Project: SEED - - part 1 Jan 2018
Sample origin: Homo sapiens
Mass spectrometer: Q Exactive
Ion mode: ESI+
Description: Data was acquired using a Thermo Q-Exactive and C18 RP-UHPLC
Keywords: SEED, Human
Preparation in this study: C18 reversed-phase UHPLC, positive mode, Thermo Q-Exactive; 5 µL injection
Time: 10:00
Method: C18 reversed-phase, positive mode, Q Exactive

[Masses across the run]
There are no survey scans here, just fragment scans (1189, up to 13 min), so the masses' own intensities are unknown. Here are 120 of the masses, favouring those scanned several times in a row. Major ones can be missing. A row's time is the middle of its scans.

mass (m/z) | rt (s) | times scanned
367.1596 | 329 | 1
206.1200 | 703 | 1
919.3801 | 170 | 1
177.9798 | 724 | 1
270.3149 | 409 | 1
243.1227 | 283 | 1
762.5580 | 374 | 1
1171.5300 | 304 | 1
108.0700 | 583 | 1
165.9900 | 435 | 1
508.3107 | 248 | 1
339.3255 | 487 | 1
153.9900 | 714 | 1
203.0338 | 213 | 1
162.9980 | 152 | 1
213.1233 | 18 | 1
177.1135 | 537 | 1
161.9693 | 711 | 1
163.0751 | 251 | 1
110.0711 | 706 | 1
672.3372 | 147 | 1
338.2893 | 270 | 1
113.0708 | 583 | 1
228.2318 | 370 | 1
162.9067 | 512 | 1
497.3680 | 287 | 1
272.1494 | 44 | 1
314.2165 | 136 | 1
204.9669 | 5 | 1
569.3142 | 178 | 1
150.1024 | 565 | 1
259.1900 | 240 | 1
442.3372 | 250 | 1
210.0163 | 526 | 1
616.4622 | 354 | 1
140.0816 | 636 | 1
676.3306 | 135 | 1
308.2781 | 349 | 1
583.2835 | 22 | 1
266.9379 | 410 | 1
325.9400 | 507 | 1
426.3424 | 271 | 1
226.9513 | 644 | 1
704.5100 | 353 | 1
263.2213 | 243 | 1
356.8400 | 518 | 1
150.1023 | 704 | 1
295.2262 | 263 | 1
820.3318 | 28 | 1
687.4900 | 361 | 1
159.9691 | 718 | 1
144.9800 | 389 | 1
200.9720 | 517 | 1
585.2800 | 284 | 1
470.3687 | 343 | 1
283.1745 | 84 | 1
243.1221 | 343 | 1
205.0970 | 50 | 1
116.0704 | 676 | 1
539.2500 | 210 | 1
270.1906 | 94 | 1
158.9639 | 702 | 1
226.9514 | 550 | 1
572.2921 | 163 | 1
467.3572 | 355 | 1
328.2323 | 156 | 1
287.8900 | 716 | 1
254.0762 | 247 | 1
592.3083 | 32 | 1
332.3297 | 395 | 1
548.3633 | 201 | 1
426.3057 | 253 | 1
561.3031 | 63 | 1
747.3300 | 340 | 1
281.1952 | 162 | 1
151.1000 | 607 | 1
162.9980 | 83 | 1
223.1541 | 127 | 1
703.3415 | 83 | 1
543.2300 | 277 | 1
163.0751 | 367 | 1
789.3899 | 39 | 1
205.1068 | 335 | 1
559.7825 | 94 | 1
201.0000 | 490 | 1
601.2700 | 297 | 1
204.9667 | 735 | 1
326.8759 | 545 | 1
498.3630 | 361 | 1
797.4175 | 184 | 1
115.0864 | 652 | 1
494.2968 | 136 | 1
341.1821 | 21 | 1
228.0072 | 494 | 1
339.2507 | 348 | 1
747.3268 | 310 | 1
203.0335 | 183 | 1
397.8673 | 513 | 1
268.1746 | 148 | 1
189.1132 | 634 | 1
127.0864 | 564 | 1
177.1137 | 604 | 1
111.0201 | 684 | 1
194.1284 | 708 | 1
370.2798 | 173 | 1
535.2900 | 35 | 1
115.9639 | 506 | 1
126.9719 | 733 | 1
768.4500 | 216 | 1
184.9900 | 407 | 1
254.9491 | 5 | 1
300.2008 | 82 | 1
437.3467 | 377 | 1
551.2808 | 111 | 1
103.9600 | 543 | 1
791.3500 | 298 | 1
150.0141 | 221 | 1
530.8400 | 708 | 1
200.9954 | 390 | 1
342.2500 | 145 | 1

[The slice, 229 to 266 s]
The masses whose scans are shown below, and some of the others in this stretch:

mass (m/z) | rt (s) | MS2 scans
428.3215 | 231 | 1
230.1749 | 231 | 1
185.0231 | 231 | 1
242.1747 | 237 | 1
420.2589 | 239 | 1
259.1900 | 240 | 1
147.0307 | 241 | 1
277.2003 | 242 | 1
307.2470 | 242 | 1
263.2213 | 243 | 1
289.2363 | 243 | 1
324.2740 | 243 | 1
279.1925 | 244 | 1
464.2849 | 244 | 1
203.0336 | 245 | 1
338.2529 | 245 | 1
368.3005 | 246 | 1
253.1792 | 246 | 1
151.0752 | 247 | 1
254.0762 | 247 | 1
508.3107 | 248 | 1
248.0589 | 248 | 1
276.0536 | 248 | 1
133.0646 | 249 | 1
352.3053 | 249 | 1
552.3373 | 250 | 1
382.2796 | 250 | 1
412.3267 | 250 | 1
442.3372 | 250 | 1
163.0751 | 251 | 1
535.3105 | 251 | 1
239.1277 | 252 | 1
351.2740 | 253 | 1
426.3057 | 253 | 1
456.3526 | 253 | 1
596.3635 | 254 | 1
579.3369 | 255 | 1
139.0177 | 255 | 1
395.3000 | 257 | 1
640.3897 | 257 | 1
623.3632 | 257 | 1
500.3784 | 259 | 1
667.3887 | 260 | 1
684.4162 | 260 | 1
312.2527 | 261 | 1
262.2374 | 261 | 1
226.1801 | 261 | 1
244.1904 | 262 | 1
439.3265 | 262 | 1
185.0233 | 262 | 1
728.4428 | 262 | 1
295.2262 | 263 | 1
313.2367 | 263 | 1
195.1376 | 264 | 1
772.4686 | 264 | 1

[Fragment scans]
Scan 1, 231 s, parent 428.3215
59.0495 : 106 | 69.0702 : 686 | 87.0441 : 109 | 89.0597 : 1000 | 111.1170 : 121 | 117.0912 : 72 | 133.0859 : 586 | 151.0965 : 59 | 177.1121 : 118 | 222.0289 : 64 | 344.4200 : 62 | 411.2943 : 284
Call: Likely formula C20H42O8 ([M+NH4]+, ion C20H46NO8+). Class: Organooxygen compounds.
Possible structures for C20H42O8 [M+NH4]+ (probability):
0.35 CCCCCCC(O)COCCOCCOCCOCCOCCOCCO
0.10 OCCCCCCCCOCCOCCOCCOCCOCCOCCO
0.55 not listed
Fragment ions:
59.0495 C3H7O+
69.0702 C5H9+
87.0441 C4H7O2+
89.0597 C4H9O2+
111.1170 C8H15+
117.0912 C6H13O2+
133.0859 C6H13O3+
151.0965 C6H15O4+
177.1121 C8H17O4+
411.2943 C20H43O8+

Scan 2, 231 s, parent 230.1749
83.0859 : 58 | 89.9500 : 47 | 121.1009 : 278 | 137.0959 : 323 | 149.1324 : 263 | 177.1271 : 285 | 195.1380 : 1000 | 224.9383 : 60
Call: Likely formula C12H20O3 ([M+NH4]+, ion C12H24NO3+). Class: Lactones.
Fragment ions:
83.0859 C6H11+
121.1009 C9H13+
137.0959 C9H13O+
149.1324 C11H17+
177.1271 C12H17O+
195.1380 C12H19O2+

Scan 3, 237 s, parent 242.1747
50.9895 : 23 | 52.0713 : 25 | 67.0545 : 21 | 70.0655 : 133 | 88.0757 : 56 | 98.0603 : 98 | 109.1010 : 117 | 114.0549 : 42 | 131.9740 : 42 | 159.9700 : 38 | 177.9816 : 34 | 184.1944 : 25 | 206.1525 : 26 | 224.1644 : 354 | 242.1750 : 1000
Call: Composition C13H24NO3+; not identified further.
Fragment ions:
67.0545 C5H7+
70.0655 C4H8N+
88.0757 C4H10NO+
98.0603 C5H8NO+
109.1010 C8H13+
114.0549 C5H8NO2+
224.1644 C13H22NO2+
242.1750 C13H24NO3+ precursor

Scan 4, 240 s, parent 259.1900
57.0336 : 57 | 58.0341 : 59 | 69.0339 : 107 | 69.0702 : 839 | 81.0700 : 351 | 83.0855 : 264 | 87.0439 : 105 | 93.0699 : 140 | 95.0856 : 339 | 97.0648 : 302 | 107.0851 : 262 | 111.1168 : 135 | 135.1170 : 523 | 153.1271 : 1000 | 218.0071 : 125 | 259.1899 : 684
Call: Best ion formula, uncertain: C14H27O4+.
Fragment ions:
57.0336 C3H5O+
69.0339 C4H5O+
69.0702 C5H9+
81.0700 C6H9+
83.0855 C6H11+
87.0439 C4H7O2+
93.0699 C7H9+
95.0856 C7H11+
97.0648 C6H9O+
107.0851 C8H11+
111.1168 C8H15+
135.1170 C10H15+
153.1271 C10H17O+
259.1899 C14H27O4+ precursor

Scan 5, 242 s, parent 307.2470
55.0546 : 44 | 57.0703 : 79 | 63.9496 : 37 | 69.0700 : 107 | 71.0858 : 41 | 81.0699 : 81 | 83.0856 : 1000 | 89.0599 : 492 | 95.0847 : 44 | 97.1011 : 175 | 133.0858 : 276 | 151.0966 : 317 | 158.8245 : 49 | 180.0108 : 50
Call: Likely formula C16H34O5 ([M+H]+, ion C16H35O5+).
Possible structures for C16H34O5 [M+H]+ (probability):
0.13 10-[2-[2-(2-hydroxyethoxy)ethoxy]ethoxy]decan-1-ol, OCCCCCCCCCCOCCOCCOCCO (in silico)
0.87 not listed
Fragment ions:
55.0546 C4H7+
57.0703 C4H9+
69.0700 C5H9+
71.0858 C5H11+
81.0699 C6H9+
83.0856 C6H11+
89.0599 C4H9O2+
95.0847 C7H11+
97.1011 C7H13+
133.0858 C6H13O3+
151.0966 C6H15O4+

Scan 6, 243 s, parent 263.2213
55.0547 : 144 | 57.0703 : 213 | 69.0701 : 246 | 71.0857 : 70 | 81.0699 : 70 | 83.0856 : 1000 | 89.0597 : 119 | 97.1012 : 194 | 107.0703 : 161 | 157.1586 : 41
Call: Likely formula C14H30O4 ([M+H]+, ion C14H31O4+).
Possible structures for C14H30O4 [M+H]+ (probability):
0.08 1-[2-(2-hydroxyethoxy)ethoxy]decan-2-ol, CCCCCCCCC(O)COCCOCCO
0.07 OCCCCCCCCCCOCCOCCO (in silico)
0.85 not listed
Fragment ions:
55.0547 C4H7+
57.0703 C4H9+
69.0701 C5H9+
71.0857 C5H11+
81.0699 C6H9+
83.0856 C6H11+
97.1012 C7H13+
107.0703 C4H11O3+
157.1586 C10H21O+

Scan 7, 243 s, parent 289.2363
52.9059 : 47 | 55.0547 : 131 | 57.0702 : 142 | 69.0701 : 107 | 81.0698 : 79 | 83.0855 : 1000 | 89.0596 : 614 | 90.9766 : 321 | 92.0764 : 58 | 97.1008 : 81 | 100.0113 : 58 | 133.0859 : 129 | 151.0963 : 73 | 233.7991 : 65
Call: Likely formula C16H32O4 ([M+H]+, ion C16H33O4+).
Possible structures for C16H32O4 [M+H]+ (probability):
0.39 CC1CCC(C(C)C)C(OCCOCCOCCO)C1
0.11 2-[2-[2-[(E)-dec-5-enoxy]ethoxy]ethoxy]ethanol, CCCCC=CCCCCOCCOCCOCCO
0.50 not listed
Fragment ions:
55.0547 C4H7+
57.0702 C4H9+
69.0701 C5H9+
81.0698 C6H9+
83.0855 C6H11+
97.1008 C7H13+
151.0963 C6H15O4+

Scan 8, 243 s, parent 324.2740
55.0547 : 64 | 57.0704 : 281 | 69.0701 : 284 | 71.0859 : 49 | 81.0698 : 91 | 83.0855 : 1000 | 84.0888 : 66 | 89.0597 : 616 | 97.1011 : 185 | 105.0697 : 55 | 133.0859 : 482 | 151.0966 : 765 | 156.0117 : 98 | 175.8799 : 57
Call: Comes out with scan 5, and together they fit one molecule, C16H34O5, as [M+H]+ there and [M+NH4]+ here. The ion is then C16H38NO5+.
Possible structures for C16H34O5 [M+NH4]+ (probability):
0.15 10-[2-[2-(2-hydroxyethoxy)ethoxy]ethoxy]decan-1-ol, OCCCCCCCCCCOCCOCCOCCO (in silico)
0.05 1-[2-[2-(2-hydroxyethoxy)ethoxy]ethoxy]decan-2-ol, CCCCCCCCC(O)COCCOCCOCCO
0.80 not listed
Fragment ions:
55.0547 C4H7+
57.0704 C4H9+
69.0701 C5H9+
71.0859 C5H11+
81.0698 C6H9+
83.0855 C6H11+
89.0597 C4H9O2+
97.1011 C7H13+
105.0697 C8H9+
133.0859 C6H13O3+
151.0966 C6H15O4+

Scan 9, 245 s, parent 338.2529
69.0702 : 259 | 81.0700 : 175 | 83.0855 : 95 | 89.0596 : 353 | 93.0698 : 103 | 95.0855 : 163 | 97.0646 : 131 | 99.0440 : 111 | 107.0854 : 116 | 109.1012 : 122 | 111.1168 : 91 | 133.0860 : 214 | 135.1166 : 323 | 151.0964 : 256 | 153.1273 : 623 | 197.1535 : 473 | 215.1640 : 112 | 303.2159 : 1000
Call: Likely formula C16H32O6 ([M+NH4]+, ion C16H36NO6+).
Fragment ions:
69.0702 C5H9+
81.0700 C6H9+
83.0855 C6H11+
89.0596 C4H9O2+
93.0698 C7H9+
95.0855 C7H11+
97.0646 C6H9O+
99.0440 C5H7O2+
107.0854 C8H11+
109.1012 C8H13+
111.1168 C8H15+
133.0860 C6H13O3+
135.1166 C10H15+
151.0964 C6H15O4+
153.1273 C10H17O+
303.2159 C16H31O5+

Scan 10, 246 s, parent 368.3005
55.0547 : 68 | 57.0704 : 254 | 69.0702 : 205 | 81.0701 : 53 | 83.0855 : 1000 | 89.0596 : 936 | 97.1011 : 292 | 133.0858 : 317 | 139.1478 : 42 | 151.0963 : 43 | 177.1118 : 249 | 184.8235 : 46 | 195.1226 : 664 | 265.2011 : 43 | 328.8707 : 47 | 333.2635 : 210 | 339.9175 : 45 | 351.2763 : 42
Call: Likely formula C18H38O6 ([M+NH4]+, ion C18H42NO6+).
Possible structures for C18H38O6 [M+NH4]+ (probability):
0.08 OCCCCCCCCCCOCCOCCOCCOCCO (in silico)
0.03 1-[2-[2-[2-(2-hydroxyethoxy)ethoxy]ethoxy]ethoxy]decan-2-ol, CCCCCCCCC(O)COCCOCCOCCOCCO
0.89 not listed
Fragment ions:
55.0547 C4H7+
57.0704 C4H9+
69.0702 C5H9+
81.0701 C6H9+
83.0855 C6H11+
89.0596 C4H9O2+
97.1011 C7H13+
133.0858 C6H13O3+
139.1478 C10H19+
151.0963 C6H15O4+
177.1118 C8H17O4+
195.1226 C8H19O5+
265.2011 C13H29O5+
333.2635 C18H37O5+

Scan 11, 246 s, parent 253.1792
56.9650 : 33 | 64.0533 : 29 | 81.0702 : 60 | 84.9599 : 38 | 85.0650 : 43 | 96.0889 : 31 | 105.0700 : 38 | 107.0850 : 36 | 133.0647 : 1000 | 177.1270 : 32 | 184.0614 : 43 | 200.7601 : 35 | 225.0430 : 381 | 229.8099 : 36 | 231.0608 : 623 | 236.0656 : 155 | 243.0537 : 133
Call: Composition C15H25O3+; not identified further. A better scan would help confirm this. Much of the strong signal is not assigned to this ion.

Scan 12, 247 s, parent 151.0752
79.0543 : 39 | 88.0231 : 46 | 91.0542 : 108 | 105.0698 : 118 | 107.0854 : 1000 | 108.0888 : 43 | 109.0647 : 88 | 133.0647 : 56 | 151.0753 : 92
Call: Likely formula C9H10O2 ([M+H]+, ion C9H11O2+). Class: Benzene and substituted derivatives.
Possible structures for C9H10O2 [M+H]+ (probability):
0.23 3,4-Dimethylbenzoic acid, Cc1ccc(C(=O)O)cc1C
0.09 Hydrocinnamic acid, O=C(O)CCc1ccccc1
0.08 3,5-dimethylbenzoic acid, Cc1cc(C)cc(C(=O)O)c1
0.07 2,3-dimethylbenzoic acid, Cc1cccc(C(=O)O)c1C
0.05 2,4-dimethylbenzoic acid, Cc1ccc(C(=O)O)c(C)c1
0.48 not listed
Fragment ions:
91.0542 C7H7+
105.0698 C8H9+
107.0854 C8H11+
109.0647 C7H9O+
133.0647 C9H9O+
151.0753 C9H11O2+ precursor

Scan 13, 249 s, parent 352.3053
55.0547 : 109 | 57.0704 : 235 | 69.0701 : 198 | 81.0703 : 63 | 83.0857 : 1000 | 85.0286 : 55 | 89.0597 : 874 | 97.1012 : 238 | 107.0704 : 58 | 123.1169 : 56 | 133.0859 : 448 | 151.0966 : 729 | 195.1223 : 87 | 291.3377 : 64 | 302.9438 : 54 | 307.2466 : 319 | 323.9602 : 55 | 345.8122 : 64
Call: Likely formula C18H38O5 ([M+NH4]+, ion C18H42NO5+). Class: Organooxygen compounds.
Possible structures for C18H38O5 [M+NH4]+ (probability):
0.20 12-[2-[2-(2-hydroxyethoxy)ethoxy]ethoxy]dodecan-1-ol, OCCCCCCCCCCCCOCCOCCOCCO
0.13 2-[2-[2-(2-decoxyethoxy)ethoxy]ethoxy]ethanol, CCCCCCCCCCOCCOCCOCCOCCO
0.67 not listed
Fragment ions:
55.0547 C4H7+
57.0704 C4H9+
69.0701 C5H9+
81.0703 C6H9+
83.0857 C6H11+
85.0286 C4H5O2+
97.1012 C7H13+
107.0704 C4H11O3+
123.1169 C9H15+
151.0966 C6H15O4+
195.1223 C8H19O5+

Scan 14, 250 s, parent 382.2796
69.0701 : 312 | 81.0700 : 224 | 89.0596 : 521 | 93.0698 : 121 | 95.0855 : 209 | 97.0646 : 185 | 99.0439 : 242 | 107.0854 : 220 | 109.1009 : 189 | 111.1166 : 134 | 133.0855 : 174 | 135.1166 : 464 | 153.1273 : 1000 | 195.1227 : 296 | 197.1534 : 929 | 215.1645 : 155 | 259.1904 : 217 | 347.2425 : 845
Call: Tentatively O=C(CCCCCCCCCO)OCCOCCOCCOCCO or a related isomer (C18H36O7, [M+NH4]+).
Possible structures for C18H36O7 [M+NH4]+ (probability):
0.37 O=C(CCCCCCCCCO)OCCOCCOCCOCCO
0.63 not listed
Fragment ions:
69.0701 C5H9+
81.0700 C6H9+
89.0596 C4H9O2+
93.0698 C7H9+
95.0855 C7H11+
97.0646 C6H9O+
99.0439 C5H7O2+
107.0854 C8H11+
109.1009 C8H13+
111.1166 C8H15+
133.0855 C6H13O3+
135.1166 C10H15+
153.1273 C10H17O+
195.1227 C8H19O5+
197.1534 C12H21O2+
347.2425 C18H35O6+

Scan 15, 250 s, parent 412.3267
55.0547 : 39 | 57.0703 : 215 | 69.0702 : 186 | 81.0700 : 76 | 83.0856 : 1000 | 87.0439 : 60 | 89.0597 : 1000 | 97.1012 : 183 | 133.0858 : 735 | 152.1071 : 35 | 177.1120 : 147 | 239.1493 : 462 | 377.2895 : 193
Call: Likely formula C20H42O7 ([M+NH4]+, ion C20H46NO7+). Class: Organooxygen compounds.
Possible structures for C20H42O7 [M+NH4]+ (probability):
0.09 OCCCCCCCCCCOCCOCCOCCOCCOCCO (in silico)
0.07 CCCCCCCCC(O)COCCOCCOCCOCCOCCO
0.84 not listed
Fragment ions:
57.0703 C4H9+
69.0702 C5H9+
81.0700 C6H9+
83.0856 C6H11+
87.0439 C4H7O2+
89.0597 C4H9O2+
97.1012 C7H13+
133.0858 C6H13O3+
177.1120 C8H17O4+
239.1493 C10H23O6+
377.2895 C20H41O6+

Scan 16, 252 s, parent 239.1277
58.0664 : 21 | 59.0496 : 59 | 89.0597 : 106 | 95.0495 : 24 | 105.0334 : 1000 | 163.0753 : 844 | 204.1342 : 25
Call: Likely formula C13H18O4 ([M+H]+, ion C13H19O4+).
Possible structures for C13H18O4 [M+H]+ (probability):
0.14 2-[2-(2-methoxyethoxy)ethoxy]-1-phenylethanone, COCCOCCOCC(=O)c1ccccc1
0.09 1-(2-hydroxypropoxy)propan-2-yl benzoate, CC(O)COCC(C)OC(=O)c1ccccc1
0.77 not listed
Fragment ions:
59.0496 C3H7O+
89.0597 C4H9O2+
105.0334 C7H5O+
163.0753 C10H11O2+

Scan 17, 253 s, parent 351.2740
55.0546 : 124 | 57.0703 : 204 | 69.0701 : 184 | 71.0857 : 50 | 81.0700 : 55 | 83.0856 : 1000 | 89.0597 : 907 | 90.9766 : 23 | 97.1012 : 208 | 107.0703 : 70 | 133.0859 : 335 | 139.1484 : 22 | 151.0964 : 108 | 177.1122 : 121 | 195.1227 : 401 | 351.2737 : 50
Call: Composition C18H39O6+; not identified further. Class: Organooxygen compounds. May be an in-source fragment.
Fragment ions:
55.0546 C4H7+
57.0703 C4H9+
69.0701 C5H9+
71.0857 C5H11+
81.0700 C6H9+
83.0856 C6H11+
89.0597 C4H9O2+
97.1012 C7H13+
107.0703 C4H11O3+
133.0859 C6H13O3+
151.0964 C6H15O4+
177.1122 C8H17O4+
195.1227 C8H19O5+
351.2737 C18H39O6+ precursor

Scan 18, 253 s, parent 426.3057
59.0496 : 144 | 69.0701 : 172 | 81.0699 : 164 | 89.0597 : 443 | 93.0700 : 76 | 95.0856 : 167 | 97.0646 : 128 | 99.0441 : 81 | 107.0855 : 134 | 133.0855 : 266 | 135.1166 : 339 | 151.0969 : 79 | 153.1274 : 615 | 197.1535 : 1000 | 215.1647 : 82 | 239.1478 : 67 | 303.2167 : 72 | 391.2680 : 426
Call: Likely formula C20H40O8 ([M+NH4]+, ion C20H44NO8+).
Possible structures for C20H40O8 [M+NH4]+ (probability):
0.11 O=C(CCCCCCCCCO)OCCOCCOCCOCCOCCO (in silico)
0.89 not listed
Fragment ions:
59.0496 C3H7O+
69.0701 C5H9+
81.0699 C6H9+
89.0597 C4H9O2+
93.0700 C7H9+
95.0856 C7H11+
97.0646 C6H9O+
99.0441 C5H7O2+
107.0855 C8H11+
133.0855 C6H13O3+
135.1166 C10H15+
151.0969 C6H15O4+
153.1274 C10H17O+
197.1535 C12H21O2+
215.1647 C12H23O3+
391.2680 C20H39O7+

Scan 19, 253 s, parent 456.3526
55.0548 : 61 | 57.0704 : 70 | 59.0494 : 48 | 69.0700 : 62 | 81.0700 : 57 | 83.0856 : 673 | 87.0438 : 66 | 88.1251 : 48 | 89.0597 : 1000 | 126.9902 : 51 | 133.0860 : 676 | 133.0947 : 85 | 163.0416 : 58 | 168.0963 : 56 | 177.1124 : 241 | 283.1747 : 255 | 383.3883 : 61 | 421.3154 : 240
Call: Likely formula C22H46O8 ([M+NH4]+, ion C22H50NO8+). Class: Organooxygen compounds.
Fragment ions:
55.0548 C4H7+
57.0704 C4H9+
59.0494 C3H7O+
69.0700 C5H9+
81.0700 C6H9+
83.0856 C6H11+
87.0438 C4H7O2+
89.0597 C4H9O2+
133.0860 C6H13O3+
177.1124 C8H17O4+
283.1747 C12H27O7+
421.3154 C22H45O7+

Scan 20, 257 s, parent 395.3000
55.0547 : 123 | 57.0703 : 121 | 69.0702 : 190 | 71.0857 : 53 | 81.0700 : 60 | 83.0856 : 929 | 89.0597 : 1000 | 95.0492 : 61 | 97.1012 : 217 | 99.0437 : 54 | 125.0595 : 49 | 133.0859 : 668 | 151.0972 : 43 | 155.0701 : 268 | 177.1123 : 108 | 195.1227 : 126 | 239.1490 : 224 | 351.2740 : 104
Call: Likely formula C20H42O7 ([M+H]+, ion C20H43O7+). Class: Organooxygen compounds.
Possible structures for C20H42O7 [M+H]+ (probability):
0.16 OCCCCCCCCCCOCCOCCOCCOCCOCCO (in silico)
0.04 CCCCCCCCC(O)COCCOCCOCCOCCOCCO
0.80 not listed
Fragment ions:
55.0547 C4H7+
57.0703 C4H9+
69.0702 C5H9+
71.0857 C5H11+
81.0700 C6H9+
83.0856 C6H11+
89.0597 C4H9O2+
95.0492 C6H7O+
97.1012 C7H13+
99.0437 C5H7O2+
125.0595 C7H9O2+
133.0859 C6H13O3+
151.0972 C6H15O4+
155.0701 C8H11O3+
177.1123 C8H17O4+
195.1227 C8H19O5+
239.1490 C10H23O6+
351.2740 C18H39O6+

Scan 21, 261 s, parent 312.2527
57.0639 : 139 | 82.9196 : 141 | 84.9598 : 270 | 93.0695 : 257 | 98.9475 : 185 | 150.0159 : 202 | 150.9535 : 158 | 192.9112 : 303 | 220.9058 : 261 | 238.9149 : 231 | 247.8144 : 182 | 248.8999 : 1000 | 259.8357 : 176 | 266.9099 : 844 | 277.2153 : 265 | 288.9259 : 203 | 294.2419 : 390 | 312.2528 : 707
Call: Best ion formula, uncertain: C18H34NO3+. Much of the strong signal is not assigned to this ion.

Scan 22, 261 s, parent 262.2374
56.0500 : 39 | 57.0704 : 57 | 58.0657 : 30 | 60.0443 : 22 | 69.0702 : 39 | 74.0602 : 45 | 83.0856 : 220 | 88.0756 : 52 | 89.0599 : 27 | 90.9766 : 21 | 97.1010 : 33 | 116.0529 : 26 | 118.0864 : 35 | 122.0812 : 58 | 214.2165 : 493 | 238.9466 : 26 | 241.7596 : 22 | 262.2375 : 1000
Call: Tentatively N,N-bis(2-hydroxyethyl)decan-1-amine oxide, CCCCCCCCCC[N+]([O-])(CCO)CCO or a related isomer (C14H31NO3, [M+H]+).
Fragment ions:
56.0500 C3H6N+
57.0704 C4H9+
58.0657 C3H8N+
60.0443 C2H6NO+
69.0702 C5H9+
74.0602 C3H8NO+
83.0856 C6H11+
88.0756 C4H10NO+
97.1010 C7H13+
118.0864 C5H12NO2+
122.0812 C4H12NO3+
214.2165 C13H28NO+
262.2375 C14H32NO3+ precursor

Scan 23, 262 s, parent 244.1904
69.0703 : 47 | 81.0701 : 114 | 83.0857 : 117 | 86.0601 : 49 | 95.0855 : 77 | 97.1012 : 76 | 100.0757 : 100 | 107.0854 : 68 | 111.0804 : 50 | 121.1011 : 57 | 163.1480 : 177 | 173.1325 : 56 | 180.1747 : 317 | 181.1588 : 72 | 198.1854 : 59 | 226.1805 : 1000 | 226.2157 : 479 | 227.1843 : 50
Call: Likely formula C13H25NO3 ([M+H]+, ion C13H26NO3+). Class: Fatty Acyls.
Possible structures for C13H25NO3 [M+H]+ (probability):
0.21 13-amino-13-oxotridecanoic acid, NC(=O)CCCCCCCCCCCC(=O)O (in silico)
0.79 not listed
Fragment ions:
69.0703 C5H9+
81.0701 C6H9+
83.0857 C6H11+
86.0601 C4H8NO+
95.0855 C7H11+
97.1012 C7H13+
100.0757 C5H10NO+
107.0854 C8H11+
111.0804 C7H11O+
121.1011 C9H13+
163.1480 C12H19+
173.1325 C13H17+
180.1747 C12H22N+
181.1588 C12H21O+
198.1854 C12H24NO+
226.1805 C13H24NO2+

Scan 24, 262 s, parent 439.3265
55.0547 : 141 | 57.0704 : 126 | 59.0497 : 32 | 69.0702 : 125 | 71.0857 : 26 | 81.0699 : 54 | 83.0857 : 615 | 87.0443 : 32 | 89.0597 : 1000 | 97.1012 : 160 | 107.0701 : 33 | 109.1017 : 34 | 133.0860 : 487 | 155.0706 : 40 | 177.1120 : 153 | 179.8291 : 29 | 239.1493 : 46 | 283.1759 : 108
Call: Likely formula C22H46O8 ([M+H]+, ion C22H47O8+). Class: Organooxygen compounds.
Possible structures for C22H46O8 [M+H]+ (probability):
0.09 OCCCCCCCCCCOCCOCCOCCOCCOCCOCCO (in silico)
0.09 CCCCCCCCC(O)COCCOCCOCCOCCOCCOCCO
0.82 not listed
Fragment ions:
55.0547 C4H7+
57.0704 C4H9+
69.0702 C5H9+
81.0699 C6H9+
83.0857 C6H11+
89.0597 C4H9O2+
97.1012 C7H13+
133.0860 C6H13O3+
177.1120 C8H17O4+
239.1493 C10H23O6+
283.1759 C12H27O7+

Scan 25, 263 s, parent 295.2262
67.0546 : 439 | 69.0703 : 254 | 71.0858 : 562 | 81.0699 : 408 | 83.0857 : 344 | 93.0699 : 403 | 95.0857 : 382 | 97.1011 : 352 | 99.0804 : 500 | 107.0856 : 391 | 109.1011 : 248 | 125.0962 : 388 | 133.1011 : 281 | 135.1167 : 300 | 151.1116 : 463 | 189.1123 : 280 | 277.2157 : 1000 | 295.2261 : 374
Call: Composition C18H31O3+; not identified further.
Fragment ions:
67.0546 C5H7+
69.0703 C5H9+
71.0858 C5H11+
81.0699 C6H9+
83.0857 C6H11+
93.0699 C7H9+
95.0857 C7H11+
97.1011 C7H13+
99.0804 C6H11O+
107.0856 C8H11+
109.1011 C8H13+
125.0962 C8H13O+
133.1011 C10H13+
135.1167 C10H15+
151.1116 C10H15O+
277.2157 C18H29O2+
295.2261 C18H31O3+ precursor

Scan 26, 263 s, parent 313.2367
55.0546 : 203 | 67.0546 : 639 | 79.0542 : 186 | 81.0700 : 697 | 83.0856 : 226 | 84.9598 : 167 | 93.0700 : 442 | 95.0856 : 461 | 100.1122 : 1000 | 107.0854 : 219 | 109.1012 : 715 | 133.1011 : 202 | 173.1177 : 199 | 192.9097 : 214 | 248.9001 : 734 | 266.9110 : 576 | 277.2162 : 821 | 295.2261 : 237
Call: Composition C18H33O4+; not identified further.
Fragment ions:
55.0546 C4H7+
67.0546 C5H7+
79.0542 C6H7+
81.0700 C6H9+
83.0856 C6H11+
93.0700 C7H9+
95.0856 C7H11+
107.0854 C8H11+
109.1012 C8H13+
133.1011 C10H13+
173.1177 C9H17O3+
277.2162 C18H29O2+
295.2261 C18H31O3+

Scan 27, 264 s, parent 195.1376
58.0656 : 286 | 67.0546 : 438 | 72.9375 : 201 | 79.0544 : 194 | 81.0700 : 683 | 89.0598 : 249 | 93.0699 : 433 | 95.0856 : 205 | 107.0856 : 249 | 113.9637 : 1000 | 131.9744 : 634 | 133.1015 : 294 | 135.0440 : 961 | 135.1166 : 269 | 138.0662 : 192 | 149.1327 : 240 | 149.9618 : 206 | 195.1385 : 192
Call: Composition C12H19O2+; not identified further.
Fragment ions:
67.0546 C5H7+
79.0544 C6H7+
81.0700 C6H9+
93.0699 C7H9+
95.0856 C7H11+
107.0856 C8H11+
133.1015 C10H13+
135.1166 C10H15+
149.1327 C11H17+
195.1385 C12H19O2+ precursor

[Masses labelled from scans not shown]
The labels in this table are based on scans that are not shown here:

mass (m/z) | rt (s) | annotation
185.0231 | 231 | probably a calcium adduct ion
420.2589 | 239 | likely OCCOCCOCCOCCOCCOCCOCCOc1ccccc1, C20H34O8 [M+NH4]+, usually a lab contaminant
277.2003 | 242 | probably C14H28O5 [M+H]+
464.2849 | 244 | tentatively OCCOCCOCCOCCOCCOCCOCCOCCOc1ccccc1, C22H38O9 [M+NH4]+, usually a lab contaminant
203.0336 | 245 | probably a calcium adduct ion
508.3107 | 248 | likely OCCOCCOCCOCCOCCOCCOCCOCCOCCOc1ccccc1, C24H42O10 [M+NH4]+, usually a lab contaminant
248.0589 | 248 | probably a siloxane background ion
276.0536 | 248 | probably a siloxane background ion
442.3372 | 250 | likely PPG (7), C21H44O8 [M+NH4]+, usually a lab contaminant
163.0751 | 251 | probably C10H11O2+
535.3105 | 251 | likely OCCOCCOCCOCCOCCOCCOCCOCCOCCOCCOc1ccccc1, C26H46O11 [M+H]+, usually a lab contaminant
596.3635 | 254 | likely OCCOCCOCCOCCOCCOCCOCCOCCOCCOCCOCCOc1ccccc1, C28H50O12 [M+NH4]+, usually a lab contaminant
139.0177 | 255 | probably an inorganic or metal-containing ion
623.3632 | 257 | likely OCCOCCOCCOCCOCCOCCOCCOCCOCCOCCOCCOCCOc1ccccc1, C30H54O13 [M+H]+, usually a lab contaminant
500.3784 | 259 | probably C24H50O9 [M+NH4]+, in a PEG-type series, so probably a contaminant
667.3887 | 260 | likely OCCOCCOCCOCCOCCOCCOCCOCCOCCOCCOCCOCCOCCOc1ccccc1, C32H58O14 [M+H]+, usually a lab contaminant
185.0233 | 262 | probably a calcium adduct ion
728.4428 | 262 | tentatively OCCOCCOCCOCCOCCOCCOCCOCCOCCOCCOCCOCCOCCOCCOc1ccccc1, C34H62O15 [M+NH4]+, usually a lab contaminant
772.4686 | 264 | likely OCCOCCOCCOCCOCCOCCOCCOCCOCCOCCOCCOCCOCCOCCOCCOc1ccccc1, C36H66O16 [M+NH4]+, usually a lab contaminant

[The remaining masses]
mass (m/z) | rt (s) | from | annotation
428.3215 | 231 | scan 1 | probably C20H42O8 [M+NH4]+
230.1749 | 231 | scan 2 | probably C12H20O3 [M+NH4]+
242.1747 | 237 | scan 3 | C13H24NO3+
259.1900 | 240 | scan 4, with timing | probably [M+H-H2O]+ of the molecule that gives 277.2003 (C14H28O5)
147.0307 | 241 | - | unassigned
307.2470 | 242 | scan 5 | probably C16H34O5 [M+H]+, in a PEG-type series, so probably a contaminant
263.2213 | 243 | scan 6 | probably C14H30O4 [M+H]+, in a PEG-type series, so probably a contaminant
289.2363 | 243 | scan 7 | probably C16H32O4 [M+H]+
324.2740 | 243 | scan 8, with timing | probably [M+NH4]+ of the molecule that gives 307.2470 (C16H34O5), in a PEG-type series, so probably a contaminant
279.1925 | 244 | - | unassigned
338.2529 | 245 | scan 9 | probably C16H32O6 [M+NH4]+
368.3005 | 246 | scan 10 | probably C18H38O6 [M+NH4]+, in a PEG-type series, so probably a contaminant
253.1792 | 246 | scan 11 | probably C15H25O3+ (the spectrum may be mixed)
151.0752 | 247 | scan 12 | probably C9H10O2 [M+H]+
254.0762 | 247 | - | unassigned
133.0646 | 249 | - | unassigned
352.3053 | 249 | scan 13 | probably C18H38O5 [M+NH4]+
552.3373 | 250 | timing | probably [M+NH4]+ of the molecule that gives 535.3105 (likely OCCOCCOCCOCCOCCOCCOCCOCCOCCOCCOc1ccccc1), usually a lab contaminant
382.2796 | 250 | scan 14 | tentatively O=C(CCCCCCCCCO)OCCOCCOCCOCCO or an isomer, C18H36O7 [M+NH4]+, usually a lab contaminant
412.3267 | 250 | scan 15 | probably C20H42O7 [M+NH4]+, in a PEG-type series, so probably a contaminant
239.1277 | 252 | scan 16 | probably C13H18O4 [M+H]+
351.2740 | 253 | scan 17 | C18H39O6+, in a PEG-type series, so probably a contaminant
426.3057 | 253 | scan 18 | probably C20H40O8 [M+NH4]+
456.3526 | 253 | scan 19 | probably C22H46O8 [M+NH4]+, in a PEG-type series, so probably a contaminant
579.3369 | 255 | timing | probably [M+H]+ of the molecule that gives 596.3635 (likely OCCOCCOCCOCCOCCOCCOCCOCCOCCOCCOCCOc1ccccc1), usually a lab contaminant
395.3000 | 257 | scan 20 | probably C20H42O7 [M+H]+, in a PEG-type series, so probably a contaminant
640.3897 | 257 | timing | probably [M+NH4]+ of the molecule that gives 623.3632 (C30H54O13), usually a lab contaminant
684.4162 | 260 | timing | probably [M+NH4]+ of the molecule that gives 667.3887 (C32H58O14), usually a lab contaminant
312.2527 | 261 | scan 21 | tentatively C18H34NO3+ (the spectrum may be mixed)
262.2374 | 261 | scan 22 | tentatively N,N-bis(2-hydroxyethyl)decan-1-amine oxide or an isomer, C14H31NO3 [M+H]+, usually a lab contaminant
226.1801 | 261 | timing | probably [M+H-H2O]+ of the molecule that gives 244.1904 (C13H25NO3)
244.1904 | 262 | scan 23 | probably C13H25NO3 [M+H]+
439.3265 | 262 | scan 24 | probably C22H46O8 [M+H]+, in a PEG-type series, so probably a contaminant
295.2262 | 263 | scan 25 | C18H31O3+
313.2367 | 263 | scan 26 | C18H33O4+
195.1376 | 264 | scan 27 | C12H19O2+

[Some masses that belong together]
- At 242 s, 2 masses probably come from one molecule, C14H28O5: 277.2003 [M+H]+ and 259.1900 [M+H-H2O]+.
- At 242 s, 2 masses probably come from one molecule, C16H34O5, in a PEG-type series, so probably a contaminant: 307.2470 [M+H]+ and 324.2740 [M+NH4]+.
- At 251 s, 2 masses probably come from one molecule, likely OCCOCCOCCOCCOCCOCCOCCOCCOCCOCCOc1ccccc1 (C26H46O11), usually a lab contaminant: 535.3105 [M+H]+ and 552.3373 [M+NH4]+.
- At 254 s, 2 masses probably come from one molecule, likely OCCOCCOCCOCCOCCOCCOCCOCCOCCOCCOCCOc1ccccc1 (C28H50O12), usually a lab contaminant: 596.3635 [M+NH4]+ and 579.3369 [M+H]+.
- At 257 s, 2 masses probably come from one molecule, likely OCCOCCOCCOCCOCCOCCOCCOCCOCCOCCOCCOCCOc1ccccc1 (C30H54O13), usually a lab contaminant: 623.3632 [M+H]+ and 640.3897 [M+NH4]+.
- At 260 s, 2 masses probably come from one molecule, likely OCCOCCOCCOCCOCCOCCOCCOCCOCCOCCOCCOCCOCCOc1ccccc1 (C32H58O14), usually a lab contaminant: 667.3887 [M+H]+ and 684.4162 [M+NH4]+.
- At 262 s, 2 masses probably come from one molecule, C13H25NO3: 244.1904 [M+H]+ and 226.1801 [M+H-H2O]+.